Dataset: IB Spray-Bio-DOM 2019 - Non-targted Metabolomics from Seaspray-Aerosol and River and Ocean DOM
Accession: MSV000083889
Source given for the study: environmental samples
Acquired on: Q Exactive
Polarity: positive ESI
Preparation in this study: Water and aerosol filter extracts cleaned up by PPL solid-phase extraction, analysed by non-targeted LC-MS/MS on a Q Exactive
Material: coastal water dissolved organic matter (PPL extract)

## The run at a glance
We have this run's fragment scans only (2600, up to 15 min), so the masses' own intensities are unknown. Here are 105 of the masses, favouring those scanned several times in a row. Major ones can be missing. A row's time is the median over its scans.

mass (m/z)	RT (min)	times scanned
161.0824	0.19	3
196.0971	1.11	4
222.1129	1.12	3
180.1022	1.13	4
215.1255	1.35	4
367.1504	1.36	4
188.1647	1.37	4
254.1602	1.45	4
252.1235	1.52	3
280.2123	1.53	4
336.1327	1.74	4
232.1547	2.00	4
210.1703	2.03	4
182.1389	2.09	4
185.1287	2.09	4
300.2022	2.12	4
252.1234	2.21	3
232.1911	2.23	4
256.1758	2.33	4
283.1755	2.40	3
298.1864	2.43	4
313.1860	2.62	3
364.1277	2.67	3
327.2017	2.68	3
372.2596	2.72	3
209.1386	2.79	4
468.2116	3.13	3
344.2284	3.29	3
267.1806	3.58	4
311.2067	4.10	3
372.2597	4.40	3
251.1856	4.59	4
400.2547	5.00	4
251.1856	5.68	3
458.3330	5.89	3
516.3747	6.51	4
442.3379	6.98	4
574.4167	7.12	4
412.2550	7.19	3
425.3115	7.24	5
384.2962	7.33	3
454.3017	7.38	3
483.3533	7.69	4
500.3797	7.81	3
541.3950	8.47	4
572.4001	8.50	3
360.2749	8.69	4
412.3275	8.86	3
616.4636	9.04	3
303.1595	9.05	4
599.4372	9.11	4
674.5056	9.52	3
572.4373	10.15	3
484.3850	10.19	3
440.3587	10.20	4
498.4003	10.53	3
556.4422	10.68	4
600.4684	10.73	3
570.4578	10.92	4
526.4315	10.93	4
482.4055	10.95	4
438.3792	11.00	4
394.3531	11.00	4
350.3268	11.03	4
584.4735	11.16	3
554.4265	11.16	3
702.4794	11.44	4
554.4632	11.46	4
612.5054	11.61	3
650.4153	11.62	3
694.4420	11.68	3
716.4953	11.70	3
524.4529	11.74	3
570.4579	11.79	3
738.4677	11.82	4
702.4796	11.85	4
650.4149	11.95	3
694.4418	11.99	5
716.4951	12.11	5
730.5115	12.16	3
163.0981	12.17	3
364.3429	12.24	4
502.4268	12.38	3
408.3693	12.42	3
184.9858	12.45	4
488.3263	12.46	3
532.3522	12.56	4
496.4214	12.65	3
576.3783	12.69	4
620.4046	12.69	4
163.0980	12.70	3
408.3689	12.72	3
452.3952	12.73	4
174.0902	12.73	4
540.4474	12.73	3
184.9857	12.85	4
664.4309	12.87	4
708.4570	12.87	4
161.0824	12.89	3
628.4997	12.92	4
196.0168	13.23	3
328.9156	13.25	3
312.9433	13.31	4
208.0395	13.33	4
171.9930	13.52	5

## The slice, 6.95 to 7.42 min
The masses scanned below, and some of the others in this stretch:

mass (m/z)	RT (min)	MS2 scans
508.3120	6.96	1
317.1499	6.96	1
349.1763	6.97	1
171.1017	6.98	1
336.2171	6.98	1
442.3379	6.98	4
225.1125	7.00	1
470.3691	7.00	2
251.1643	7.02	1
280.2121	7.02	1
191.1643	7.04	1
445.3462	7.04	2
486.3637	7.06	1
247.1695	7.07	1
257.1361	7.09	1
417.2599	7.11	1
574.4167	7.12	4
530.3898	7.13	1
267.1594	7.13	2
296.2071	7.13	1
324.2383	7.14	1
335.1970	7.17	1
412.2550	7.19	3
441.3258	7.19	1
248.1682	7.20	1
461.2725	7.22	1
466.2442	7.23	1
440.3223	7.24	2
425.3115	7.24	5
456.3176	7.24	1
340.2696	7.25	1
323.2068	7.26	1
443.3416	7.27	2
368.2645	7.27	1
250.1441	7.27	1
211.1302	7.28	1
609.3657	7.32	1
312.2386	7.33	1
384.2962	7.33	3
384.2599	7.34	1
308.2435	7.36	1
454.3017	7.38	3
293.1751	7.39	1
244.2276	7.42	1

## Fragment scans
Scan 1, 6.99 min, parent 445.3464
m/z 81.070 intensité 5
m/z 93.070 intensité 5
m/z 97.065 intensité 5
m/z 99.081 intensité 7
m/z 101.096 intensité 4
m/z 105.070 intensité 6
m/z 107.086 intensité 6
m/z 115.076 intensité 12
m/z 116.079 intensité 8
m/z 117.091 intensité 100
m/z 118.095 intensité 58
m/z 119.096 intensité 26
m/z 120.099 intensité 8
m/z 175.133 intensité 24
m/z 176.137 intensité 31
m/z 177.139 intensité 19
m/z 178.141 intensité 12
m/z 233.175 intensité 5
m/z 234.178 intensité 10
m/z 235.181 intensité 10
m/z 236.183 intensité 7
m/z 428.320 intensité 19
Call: Losses from the precursor: NH3 to 428.320. By mass alone: 117.091 C6H13O2+, 115.076 C6H11O2+, 107.086 C8H11+, 105.070 C8H9+, 99.081 C6H11O+, 81.070 C6H9+.

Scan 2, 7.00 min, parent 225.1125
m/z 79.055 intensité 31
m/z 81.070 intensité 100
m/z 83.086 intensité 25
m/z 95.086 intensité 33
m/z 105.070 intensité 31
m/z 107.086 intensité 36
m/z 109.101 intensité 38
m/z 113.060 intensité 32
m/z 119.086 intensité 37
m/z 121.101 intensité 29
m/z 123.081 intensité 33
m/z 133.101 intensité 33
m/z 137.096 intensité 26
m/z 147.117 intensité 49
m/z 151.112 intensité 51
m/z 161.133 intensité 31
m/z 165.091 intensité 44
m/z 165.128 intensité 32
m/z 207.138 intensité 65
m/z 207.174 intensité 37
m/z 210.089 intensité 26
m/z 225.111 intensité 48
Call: Ion C12H17O4+, likely [M+H]+ of C12H16O4; structure open. Confidence 0.72.
Peaks:
225.111 precursor
210.089 C11H14O4+•
165.091 C10H13O2+ (loss of C2H4O2)
151.112 C10H15O+ (loss of C2H2O3)
147.117 C11H15+ (loss of CH2O4)
137.096 C9H13O+ (loss of C3H4O3)
123.081 C8H11O+
121.101 C9H13+
119.086 C9H11+
113.060 C6H9O2+
109.101 C8H13+
107.086 C8H11+
105.070 C8H9+
95.086 C7H11+
83.086 C6H11+
81.070 C6H9+
79.055 C6H7+

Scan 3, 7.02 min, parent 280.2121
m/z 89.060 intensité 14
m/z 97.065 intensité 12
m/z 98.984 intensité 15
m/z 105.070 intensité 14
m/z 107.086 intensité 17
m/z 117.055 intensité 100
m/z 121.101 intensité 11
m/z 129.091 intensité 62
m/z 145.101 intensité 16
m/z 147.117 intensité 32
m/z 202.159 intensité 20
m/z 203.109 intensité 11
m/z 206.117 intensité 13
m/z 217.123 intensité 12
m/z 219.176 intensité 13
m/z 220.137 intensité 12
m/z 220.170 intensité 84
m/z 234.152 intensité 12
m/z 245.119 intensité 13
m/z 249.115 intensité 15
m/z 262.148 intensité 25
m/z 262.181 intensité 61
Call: The ion is C13H30NO5+. A better scan would help confirm this.

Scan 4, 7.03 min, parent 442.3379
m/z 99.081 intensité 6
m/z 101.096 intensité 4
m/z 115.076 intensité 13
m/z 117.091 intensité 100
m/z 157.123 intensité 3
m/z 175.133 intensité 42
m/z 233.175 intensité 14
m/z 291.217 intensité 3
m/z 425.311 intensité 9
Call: Tentatively PPG (7), CC(O)COC(C)COC(C)COC(C)COC(C)COC(C)COC(C)CO (C21H44O8, [M+NH4]+). Confidence 0.67. Class: Organooxygen compounds.
Peaks:
425.311 C21H45O8+ (loss of NH3)
233.175 C12H25O4+
175.133 C9H19O3+
117.091 C6H13O2+
115.076 C6H11O2+
99.081 C6H11O+
Chance of each structure for C21H44O8 [M+NH4]+:
0.67 PPG (7), CC(O)COC(C)COC(C)COC(C)COC(C)COC(C)COC(C)CO
0.04 CC(O)COCC(C)OCC(C)OCC(C)OCC(C)OCC(C)OCC(C)O
0.29 not listed

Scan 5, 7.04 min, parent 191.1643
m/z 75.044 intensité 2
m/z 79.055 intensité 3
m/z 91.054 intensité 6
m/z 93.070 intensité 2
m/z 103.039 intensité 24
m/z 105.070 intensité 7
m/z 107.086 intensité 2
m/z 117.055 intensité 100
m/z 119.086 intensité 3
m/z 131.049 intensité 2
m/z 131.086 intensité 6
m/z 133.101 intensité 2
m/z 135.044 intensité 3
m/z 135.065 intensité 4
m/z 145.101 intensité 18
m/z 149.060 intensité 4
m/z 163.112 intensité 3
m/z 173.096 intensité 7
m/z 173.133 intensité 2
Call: Tentative composition C10H23O3+. A better scan would help confirm this. Much of the strong signal is not assigned to this ion.

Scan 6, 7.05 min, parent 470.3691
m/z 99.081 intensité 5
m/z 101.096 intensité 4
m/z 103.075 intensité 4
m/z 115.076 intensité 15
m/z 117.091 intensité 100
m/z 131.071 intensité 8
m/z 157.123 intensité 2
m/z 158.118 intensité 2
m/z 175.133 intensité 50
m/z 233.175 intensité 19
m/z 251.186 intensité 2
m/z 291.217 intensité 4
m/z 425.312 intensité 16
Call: Ion C23H52NO8+, likely [M+NH4]+ of C23H48O8; structure open. A better scan would help confirm this. Confidence 0.78.
Peaks:
425.312 C21H45O8+ (loss of C2H7N)
233.175 C12H25O4+
175.133 C9H19O3+
131.071 C6H11O3+
117.091 C6H13O2+
115.076 C6H11O2+
101.096 C6H13O+
99.081 C6H11O+
Chance of each structure for C23H48O8 [M+NH4]+:
0.17 CCOC(C)COC(C)COC(C)COC(C)COC(C)COC(C)COC(C)CO
0.16 CCOCC(C)OCC(C)OCC(C)OCC(C)OCC(C)OCC(C)OCC(C)O
0.67 not listed

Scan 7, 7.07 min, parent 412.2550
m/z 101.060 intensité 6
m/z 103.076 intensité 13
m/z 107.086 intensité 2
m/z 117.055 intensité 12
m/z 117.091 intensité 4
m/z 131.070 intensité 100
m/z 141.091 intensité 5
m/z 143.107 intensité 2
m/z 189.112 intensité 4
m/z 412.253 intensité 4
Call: Ion C18H38NO9+, likely [M+NH4]+ of C18H34O9; structure open. Confidence 0.82.
Peaks:
412.253 precursor
141.091 C8H13O2+
131.070 C6H11O3+
117.055 C5H9O3+
103.076 C5H11O2+
101.060 C5H9O2+

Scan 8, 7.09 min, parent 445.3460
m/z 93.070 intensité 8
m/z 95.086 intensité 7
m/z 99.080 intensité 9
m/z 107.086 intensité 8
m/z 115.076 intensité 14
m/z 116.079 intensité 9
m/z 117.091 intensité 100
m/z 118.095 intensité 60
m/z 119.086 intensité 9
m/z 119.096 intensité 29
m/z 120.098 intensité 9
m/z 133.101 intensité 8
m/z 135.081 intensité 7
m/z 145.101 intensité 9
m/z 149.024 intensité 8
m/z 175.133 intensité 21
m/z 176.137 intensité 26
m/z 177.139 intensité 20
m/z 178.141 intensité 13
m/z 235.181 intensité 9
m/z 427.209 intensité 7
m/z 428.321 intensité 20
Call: Losses from the precursor: NH3 to 428.321. By mass alone: 145.101 C11H13+, 135.081 C9H11O+, 119.086 C9H11+, 117.091 C6H13O2+, 115.076 C6H11O2+, 107.086 C8H11+, 99.080 C6H11O+, 95.086 C7H11+, 93.070 C7H9+.

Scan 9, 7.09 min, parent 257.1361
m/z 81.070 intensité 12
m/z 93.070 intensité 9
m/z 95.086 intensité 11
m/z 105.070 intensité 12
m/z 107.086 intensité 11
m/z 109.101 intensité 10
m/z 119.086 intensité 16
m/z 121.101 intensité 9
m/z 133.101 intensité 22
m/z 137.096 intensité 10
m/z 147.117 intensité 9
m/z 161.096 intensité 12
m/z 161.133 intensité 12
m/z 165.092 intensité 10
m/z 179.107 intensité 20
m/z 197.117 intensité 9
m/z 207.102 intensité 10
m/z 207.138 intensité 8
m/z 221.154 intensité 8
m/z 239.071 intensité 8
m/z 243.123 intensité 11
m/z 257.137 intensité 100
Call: Ion C11H22NaO5+, likely [M+Na]+ of C11H22O5; structure open. This ion alone may not settle the call. Confidence 0.89.
Peaks:
257.137 precursor
197.117 C11H17O3+
179.107 C11H15O2+
165.092 C10H13O2+
161.096 C11H13O+
137.096 C9H13O+
121.101 C9H13+
119.086 C9H11+
109.101 C8H13+
107.086 C8H11+
105.070 C8H9+
95.086 C7H11+
93.070 C7H9+
81.070 C6H9+

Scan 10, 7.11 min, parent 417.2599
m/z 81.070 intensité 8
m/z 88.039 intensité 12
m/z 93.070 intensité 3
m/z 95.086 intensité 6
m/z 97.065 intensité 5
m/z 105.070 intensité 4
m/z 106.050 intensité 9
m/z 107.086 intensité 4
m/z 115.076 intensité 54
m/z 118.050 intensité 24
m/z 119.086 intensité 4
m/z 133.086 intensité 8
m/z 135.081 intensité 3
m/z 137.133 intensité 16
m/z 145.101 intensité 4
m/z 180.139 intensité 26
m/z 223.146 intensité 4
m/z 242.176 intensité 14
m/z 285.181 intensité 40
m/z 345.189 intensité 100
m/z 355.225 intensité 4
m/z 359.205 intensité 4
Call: Ion C20H37N2O7+, likely [M+H]+ of C20H36N2O7; structure open. Confidence 0.88.
Peaks:
285.181 C14H25N2O4+
242.176 C13H24NO3+
180.139 C11H18NO+
137.133 C10H17+
118.050 C4H8NO3+
115.076 C6H11O2+
107.086 C8H11+
106.050 C3H8NO3+
97.065 C6H9O+
95.086 C7H11+
88.039 C3H6NO2+
81.070 C6H9+

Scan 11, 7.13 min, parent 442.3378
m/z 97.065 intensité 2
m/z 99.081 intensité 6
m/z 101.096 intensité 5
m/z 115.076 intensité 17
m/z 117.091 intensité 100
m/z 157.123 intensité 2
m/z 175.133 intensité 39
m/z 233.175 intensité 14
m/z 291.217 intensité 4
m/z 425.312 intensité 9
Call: Tentatively PPG (7), CC(O)COC(C)COC(C)COC(C)COC(C)COC(C)COC(C)CO (C21H44O8, [M+NH4]+). Confidence 0.67. Class: Organooxygen compounds.
Peaks:
425.312 C21H45O8+ (loss of NH3)
233.175 C12H25O4+
175.133 C9H19O3+
117.091 C6H13O2+
115.076 C6H11O2+
101.096 C6H13O+
99.081 C6H11O+
Chance of each structure for C21H44O8 [M+NH4]+:
0.67 PPG (7), CC(O)COC(C)COC(C)COC(C)COC(C)COC(C)COC(C)CO
0.04 CC(O)COCC(C)OCC(C)OCC(C)OCC(C)OCC(C)OCC(C)O
0.29 not listed

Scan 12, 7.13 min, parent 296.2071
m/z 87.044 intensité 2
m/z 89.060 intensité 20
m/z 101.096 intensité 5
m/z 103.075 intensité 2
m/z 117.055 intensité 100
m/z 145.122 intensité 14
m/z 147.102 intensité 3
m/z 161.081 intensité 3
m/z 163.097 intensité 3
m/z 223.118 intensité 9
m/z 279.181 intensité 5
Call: Tentatively methyl 2-[2-[2-(2-butoxyethoxy)ethoxy]ethoxy]acetate, CCCCOCCOCCOCCOCC(=O)OC (C13H26O6, [M+NH4]+). Confidence 0.66.
Peaks:
279.181 C13H27O6+ (loss of NH3)
223.118 C9H19O6+ (loss of C4H11N)
145.122 C8H17O2+
117.055 C5H9O3+
101.096 C6H13O+
89.060 C4H9O2+
Chance of each structure for C13H26O6 [M+NH4]+:
0.66 methyl 2-[2-[2-(2-butoxyethoxy)ethoxy]ethoxy]acetate, CCCCOCCOCCOCCOCC(=O)OC
0.34 not listed

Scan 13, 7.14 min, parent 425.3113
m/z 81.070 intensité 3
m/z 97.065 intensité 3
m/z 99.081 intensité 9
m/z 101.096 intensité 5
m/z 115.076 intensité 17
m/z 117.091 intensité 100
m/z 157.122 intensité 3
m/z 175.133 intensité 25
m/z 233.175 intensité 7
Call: Tentatively PPG (7), CC(O)COC(C)COC(C)COC(C)COC(C)COC(C)COC(C)CO (C21H44O8, [M+H]+). Confidence 0.57.
Peaks:
233.175 C12H25O4+
175.133 C9H19O3+
117.091 C6H13O2+
115.076 C6H11O2+
101.096 C6H13O+
99.081 C6H11O+
Chance of each structure for C21H44O8 [M+H]+:
0.57 PPG (7), CC(O)COC(C)COC(C)COC(C)COC(C)COC(C)COC(C)CO
0.07 CC(O)COCC(C)OCC(C)OCC(C)OCC(C)OCC(C)OCC(C)O
0.06 OCCCOCCCOCCCOCCCOCCCOCCCOCCCO
0.30 not listed

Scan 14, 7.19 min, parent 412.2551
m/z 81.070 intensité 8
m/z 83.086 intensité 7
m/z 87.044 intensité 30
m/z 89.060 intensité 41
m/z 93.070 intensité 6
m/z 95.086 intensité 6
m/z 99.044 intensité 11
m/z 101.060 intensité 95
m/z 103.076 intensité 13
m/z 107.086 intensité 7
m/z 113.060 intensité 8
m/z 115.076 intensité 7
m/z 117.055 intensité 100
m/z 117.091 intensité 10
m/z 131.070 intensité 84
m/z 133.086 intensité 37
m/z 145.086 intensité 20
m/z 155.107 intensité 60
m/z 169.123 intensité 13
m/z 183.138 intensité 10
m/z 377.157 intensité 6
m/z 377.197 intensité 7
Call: Ion C18H38NO9+, likely [M+NH4]+ of C18H34O9; structure open. Confidence 0.74.
Peaks:
183.138 C11H19O2+
169.123 C10H17O2+
155.107 C9H15O2+
145.086 C7H13O3+
131.070 C6H11O3+
117.091 C6H13O2+
117.055 C5H9O3+
115.076 C6H11O2+
113.060 C6H9O2+
107.086 C8H11+
103.076 C5H11O2+
101.060 C5H9O2+
99.044 C5H7O2+
95.086 C7H11+
93.070 C7H9+
89.060 C4H9O2+
87.044 C4H7O2+
83.086 C6H11+
81.070 C6H9+
Chance of each structure for C18H34O9 [M+NH4]+:
0.12 C=CCOCCOCCOCCOCCOCCOCCOCC(=O)OC
0.04 C=CCOCCOCCOCCOCCOCCOCCOCCC(=O)O
0.84 not listed

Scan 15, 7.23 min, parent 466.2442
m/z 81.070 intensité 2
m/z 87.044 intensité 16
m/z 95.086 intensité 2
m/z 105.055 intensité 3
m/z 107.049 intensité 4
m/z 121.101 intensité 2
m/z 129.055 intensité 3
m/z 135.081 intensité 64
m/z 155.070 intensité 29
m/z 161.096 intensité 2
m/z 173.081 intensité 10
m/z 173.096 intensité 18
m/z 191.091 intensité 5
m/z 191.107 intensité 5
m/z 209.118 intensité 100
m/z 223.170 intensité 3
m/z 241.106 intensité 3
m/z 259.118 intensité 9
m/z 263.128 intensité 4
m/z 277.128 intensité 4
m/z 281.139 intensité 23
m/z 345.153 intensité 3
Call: Ion C24H36NO8+, likely [M+NH4]+ of C24H32O8; structure open. Confidence 0.97.
Peaks:
281.139 C15H21O5+
263.128 C15H19O4+
259.118 C12H19O6+
209.118 C12H17O3+
191.107 C12H15O2+
191.091 C8H15O5+
173.096 C12H13O+
173.081 C8H13O4+
155.070 C8H11O3+
135.081 C9H11O+
87.044 C4H7O2+

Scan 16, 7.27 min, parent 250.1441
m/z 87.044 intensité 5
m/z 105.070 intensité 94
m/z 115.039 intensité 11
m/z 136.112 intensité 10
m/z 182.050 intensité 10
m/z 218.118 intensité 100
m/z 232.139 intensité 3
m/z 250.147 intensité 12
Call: The ion is C14H20NO3+. Confidence 1.00.
Peaks:
250.147 precursor
218.118 C13H16NO2+ (loss of CH4O)
136.112 C9H14N+
115.039 C5H7O3+
105.070 C8H9+
87.044 C4H7O2+

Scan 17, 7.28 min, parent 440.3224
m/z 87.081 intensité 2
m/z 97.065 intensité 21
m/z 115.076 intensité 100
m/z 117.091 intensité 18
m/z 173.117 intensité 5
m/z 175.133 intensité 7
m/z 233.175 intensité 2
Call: Ion C21H46NO8+, likely [M+NH4]+ of C21H42O8; structure open. Confidence 0.99. Class: Organooxygen compounds.
Peaks:
175.133 C9H19O3+
173.117 C9H17O3+
117.091 C6H13O2+
115.076 C6H11O2+
97.065 C6H9O+
Chance of each structure for C21H42O8 [M+NH4]+:
0.13 CC(O)COC(C)COC(C)COC(C)COC(C)COC(C)COCC1CO1 (in silico)
0.87 not listed

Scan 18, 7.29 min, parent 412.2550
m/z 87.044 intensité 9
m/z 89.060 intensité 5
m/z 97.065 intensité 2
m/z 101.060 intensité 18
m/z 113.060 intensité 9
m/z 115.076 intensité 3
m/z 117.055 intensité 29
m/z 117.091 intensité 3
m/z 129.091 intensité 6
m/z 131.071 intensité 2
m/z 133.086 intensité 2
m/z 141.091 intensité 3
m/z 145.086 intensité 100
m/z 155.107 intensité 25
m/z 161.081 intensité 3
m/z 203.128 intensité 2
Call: Tentative composition C18H38NO9+. Confidence 0.59.
Peaks:
155.107 C9H15O2+
145.086 C7H13O3+
129.091 C7H13O2+
117.055 C5H9O3+
113.060 C6H9O2+
101.060 C5H9O2+
89.060 C4H9O2+
87.044 C4H7O2+

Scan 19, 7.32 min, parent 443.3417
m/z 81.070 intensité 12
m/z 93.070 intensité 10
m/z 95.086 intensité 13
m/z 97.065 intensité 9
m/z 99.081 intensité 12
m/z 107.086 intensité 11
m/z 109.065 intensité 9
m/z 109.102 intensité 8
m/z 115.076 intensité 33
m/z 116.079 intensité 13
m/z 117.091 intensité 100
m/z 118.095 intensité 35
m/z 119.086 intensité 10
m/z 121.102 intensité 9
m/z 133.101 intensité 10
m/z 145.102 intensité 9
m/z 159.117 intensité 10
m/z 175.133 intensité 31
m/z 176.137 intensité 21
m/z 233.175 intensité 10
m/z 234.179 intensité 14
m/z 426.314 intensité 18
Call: Losses from the precursor: NH3 to 426.314. By mass alone: 159.117 C12H15+, 145.102 C11H13+, 121.102 C9H13+, 119.086 C9H11+, 117.091 C6H13O2+, 115.076 C6H11O2+, 109.102 C8H13+, 109.065 C7H9O+, 107.086 C8H11+, 99.081 C6H11O+, 97.065 C6H9O+, 95.086 C7H11+, 93.070 C7H9+, 81.070 C6H9+.

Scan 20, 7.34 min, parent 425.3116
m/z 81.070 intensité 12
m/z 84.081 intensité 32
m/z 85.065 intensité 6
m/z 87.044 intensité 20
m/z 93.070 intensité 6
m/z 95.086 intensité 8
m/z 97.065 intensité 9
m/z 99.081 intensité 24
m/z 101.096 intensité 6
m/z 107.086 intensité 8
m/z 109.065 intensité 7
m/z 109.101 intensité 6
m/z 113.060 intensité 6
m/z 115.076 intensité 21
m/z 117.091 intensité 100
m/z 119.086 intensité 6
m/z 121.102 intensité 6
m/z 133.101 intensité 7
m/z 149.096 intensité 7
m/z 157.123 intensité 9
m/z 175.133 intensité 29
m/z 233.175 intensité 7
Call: By mass alone: 157.123 C9H17O2+, 149.096 C10H13O+, 121.102 C9H13+, 119.086 C9H11+, 117.091 C6H13O2+, 115.076 C6H11O2+, 113.060 C6H9O2+, 109.101 C8H13+, 109.065 C7H9O+, 107.086 C8H11+, 101.096 C6H13O+, 99.081 C6H11O+, 97.065 C6H9O+, 95.086 C7H11+, 93.070 C7H9+, 87.044 C4H7O2+, 85.065 C5H9O+, 84.081 C5H10N+, 81.070 C6H9+. Commonly read as 84.081 (lysine or pipecolate immonium), though other structures fit.

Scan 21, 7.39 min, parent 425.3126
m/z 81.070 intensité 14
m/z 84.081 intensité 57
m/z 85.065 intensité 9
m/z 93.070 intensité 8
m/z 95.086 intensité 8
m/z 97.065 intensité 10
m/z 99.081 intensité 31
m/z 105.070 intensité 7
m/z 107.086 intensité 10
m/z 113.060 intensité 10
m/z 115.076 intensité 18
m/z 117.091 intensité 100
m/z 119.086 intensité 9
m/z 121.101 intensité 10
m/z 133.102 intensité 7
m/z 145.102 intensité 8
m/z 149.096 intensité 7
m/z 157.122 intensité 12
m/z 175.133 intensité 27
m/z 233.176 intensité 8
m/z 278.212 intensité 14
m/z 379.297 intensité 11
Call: Formula candidates: C22H41N4O4+ 0.60. Top candidate: [M+H]+ of C22H40N4O4. Under C22H41N4O4+: assigned product ions: 278.212 C17H28NO2+, 175.133 C9H19O3+, 157.122 C9H17O2+, 149.096 C10H13O+, 145.102 C11H13+, 121.101 C9H13+, 119.086 C9H11+, 117.091 C6H13O2+, 115.076 C6H11O2+, 113.060 C6H9O2+, 107.086 C8H11+, 105.070 C8H9+, 99.081 C6H11O+, 97.065 C6H9O+, 95.086 C7H11+, 93.070 C7H9+, 85.065 C5H9O+, 84.081 C5H10N+, 81.070 C6H9+.

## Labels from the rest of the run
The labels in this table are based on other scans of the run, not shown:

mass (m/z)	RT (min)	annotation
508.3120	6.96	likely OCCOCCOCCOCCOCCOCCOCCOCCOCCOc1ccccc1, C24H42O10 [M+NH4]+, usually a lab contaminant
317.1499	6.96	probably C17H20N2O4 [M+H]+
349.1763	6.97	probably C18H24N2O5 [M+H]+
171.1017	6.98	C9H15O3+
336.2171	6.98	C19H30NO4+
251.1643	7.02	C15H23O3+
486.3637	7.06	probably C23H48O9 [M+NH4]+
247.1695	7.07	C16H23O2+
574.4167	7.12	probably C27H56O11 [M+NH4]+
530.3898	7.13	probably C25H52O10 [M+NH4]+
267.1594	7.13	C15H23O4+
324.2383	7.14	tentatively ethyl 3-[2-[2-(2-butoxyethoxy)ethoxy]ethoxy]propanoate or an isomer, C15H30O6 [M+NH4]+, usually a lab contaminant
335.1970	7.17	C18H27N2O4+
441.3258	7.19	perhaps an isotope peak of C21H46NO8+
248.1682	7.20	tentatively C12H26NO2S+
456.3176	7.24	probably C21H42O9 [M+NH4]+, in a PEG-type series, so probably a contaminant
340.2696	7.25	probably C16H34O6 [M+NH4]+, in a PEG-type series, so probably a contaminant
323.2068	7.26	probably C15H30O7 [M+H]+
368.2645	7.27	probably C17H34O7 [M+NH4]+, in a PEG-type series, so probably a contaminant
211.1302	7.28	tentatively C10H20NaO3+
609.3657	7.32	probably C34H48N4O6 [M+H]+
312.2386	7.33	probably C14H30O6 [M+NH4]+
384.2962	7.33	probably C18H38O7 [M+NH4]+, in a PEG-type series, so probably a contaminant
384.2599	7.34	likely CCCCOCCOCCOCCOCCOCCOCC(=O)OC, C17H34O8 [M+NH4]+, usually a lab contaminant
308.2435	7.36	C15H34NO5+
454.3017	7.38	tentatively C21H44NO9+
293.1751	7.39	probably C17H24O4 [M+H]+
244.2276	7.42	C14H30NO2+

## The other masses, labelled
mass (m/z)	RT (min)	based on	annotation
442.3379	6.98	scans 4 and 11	tentatively PPG (7), C21H44O8 [M+NH4]+, usually a lab contaminant
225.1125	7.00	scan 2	probably C12H16O4 [M+H]+
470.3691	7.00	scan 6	probably C23H48O8 [M+NH4]+
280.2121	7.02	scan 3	probably C13H30NO5+, in a PEG-type series, so probably a contaminant
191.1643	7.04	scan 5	tentatively C10H23O3+ (the spectrum may be mixed)
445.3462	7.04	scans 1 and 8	no label
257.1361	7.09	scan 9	probably C11H22O5 [M+Na]+
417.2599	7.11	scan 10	probably C20H36N2O7 [M+H]+
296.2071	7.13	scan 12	tentatively methyl 2-[2-[2-(2-butoxyethoxy)ethoxy]ethoxy]acetate, C13H26O6 [M+NH4]+, usually a lab contaminant
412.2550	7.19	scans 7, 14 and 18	probably C18H34O9 [M+NH4]+
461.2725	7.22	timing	probably [M+Na]+ of the molecule that gives 456.3176 (C21H42O9), in a PEG-type series, so probably a contaminant
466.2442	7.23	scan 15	probably C24H32O8 [M+NH4]+
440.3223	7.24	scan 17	probably C21H42O8 [M+NH4]+
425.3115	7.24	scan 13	tentatively PPG (7), C21H44O8 [M+H]+, usually a lab contaminant
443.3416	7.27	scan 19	no label
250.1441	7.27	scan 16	C14H20NO3+

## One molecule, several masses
- At 7.24 min, 2 masses probably come from one molecule, C21H42O9, in a PEG-type series, so probably a contaminant: 456.3176 [M+NH4]+ and 461.2725 [M+Na]+.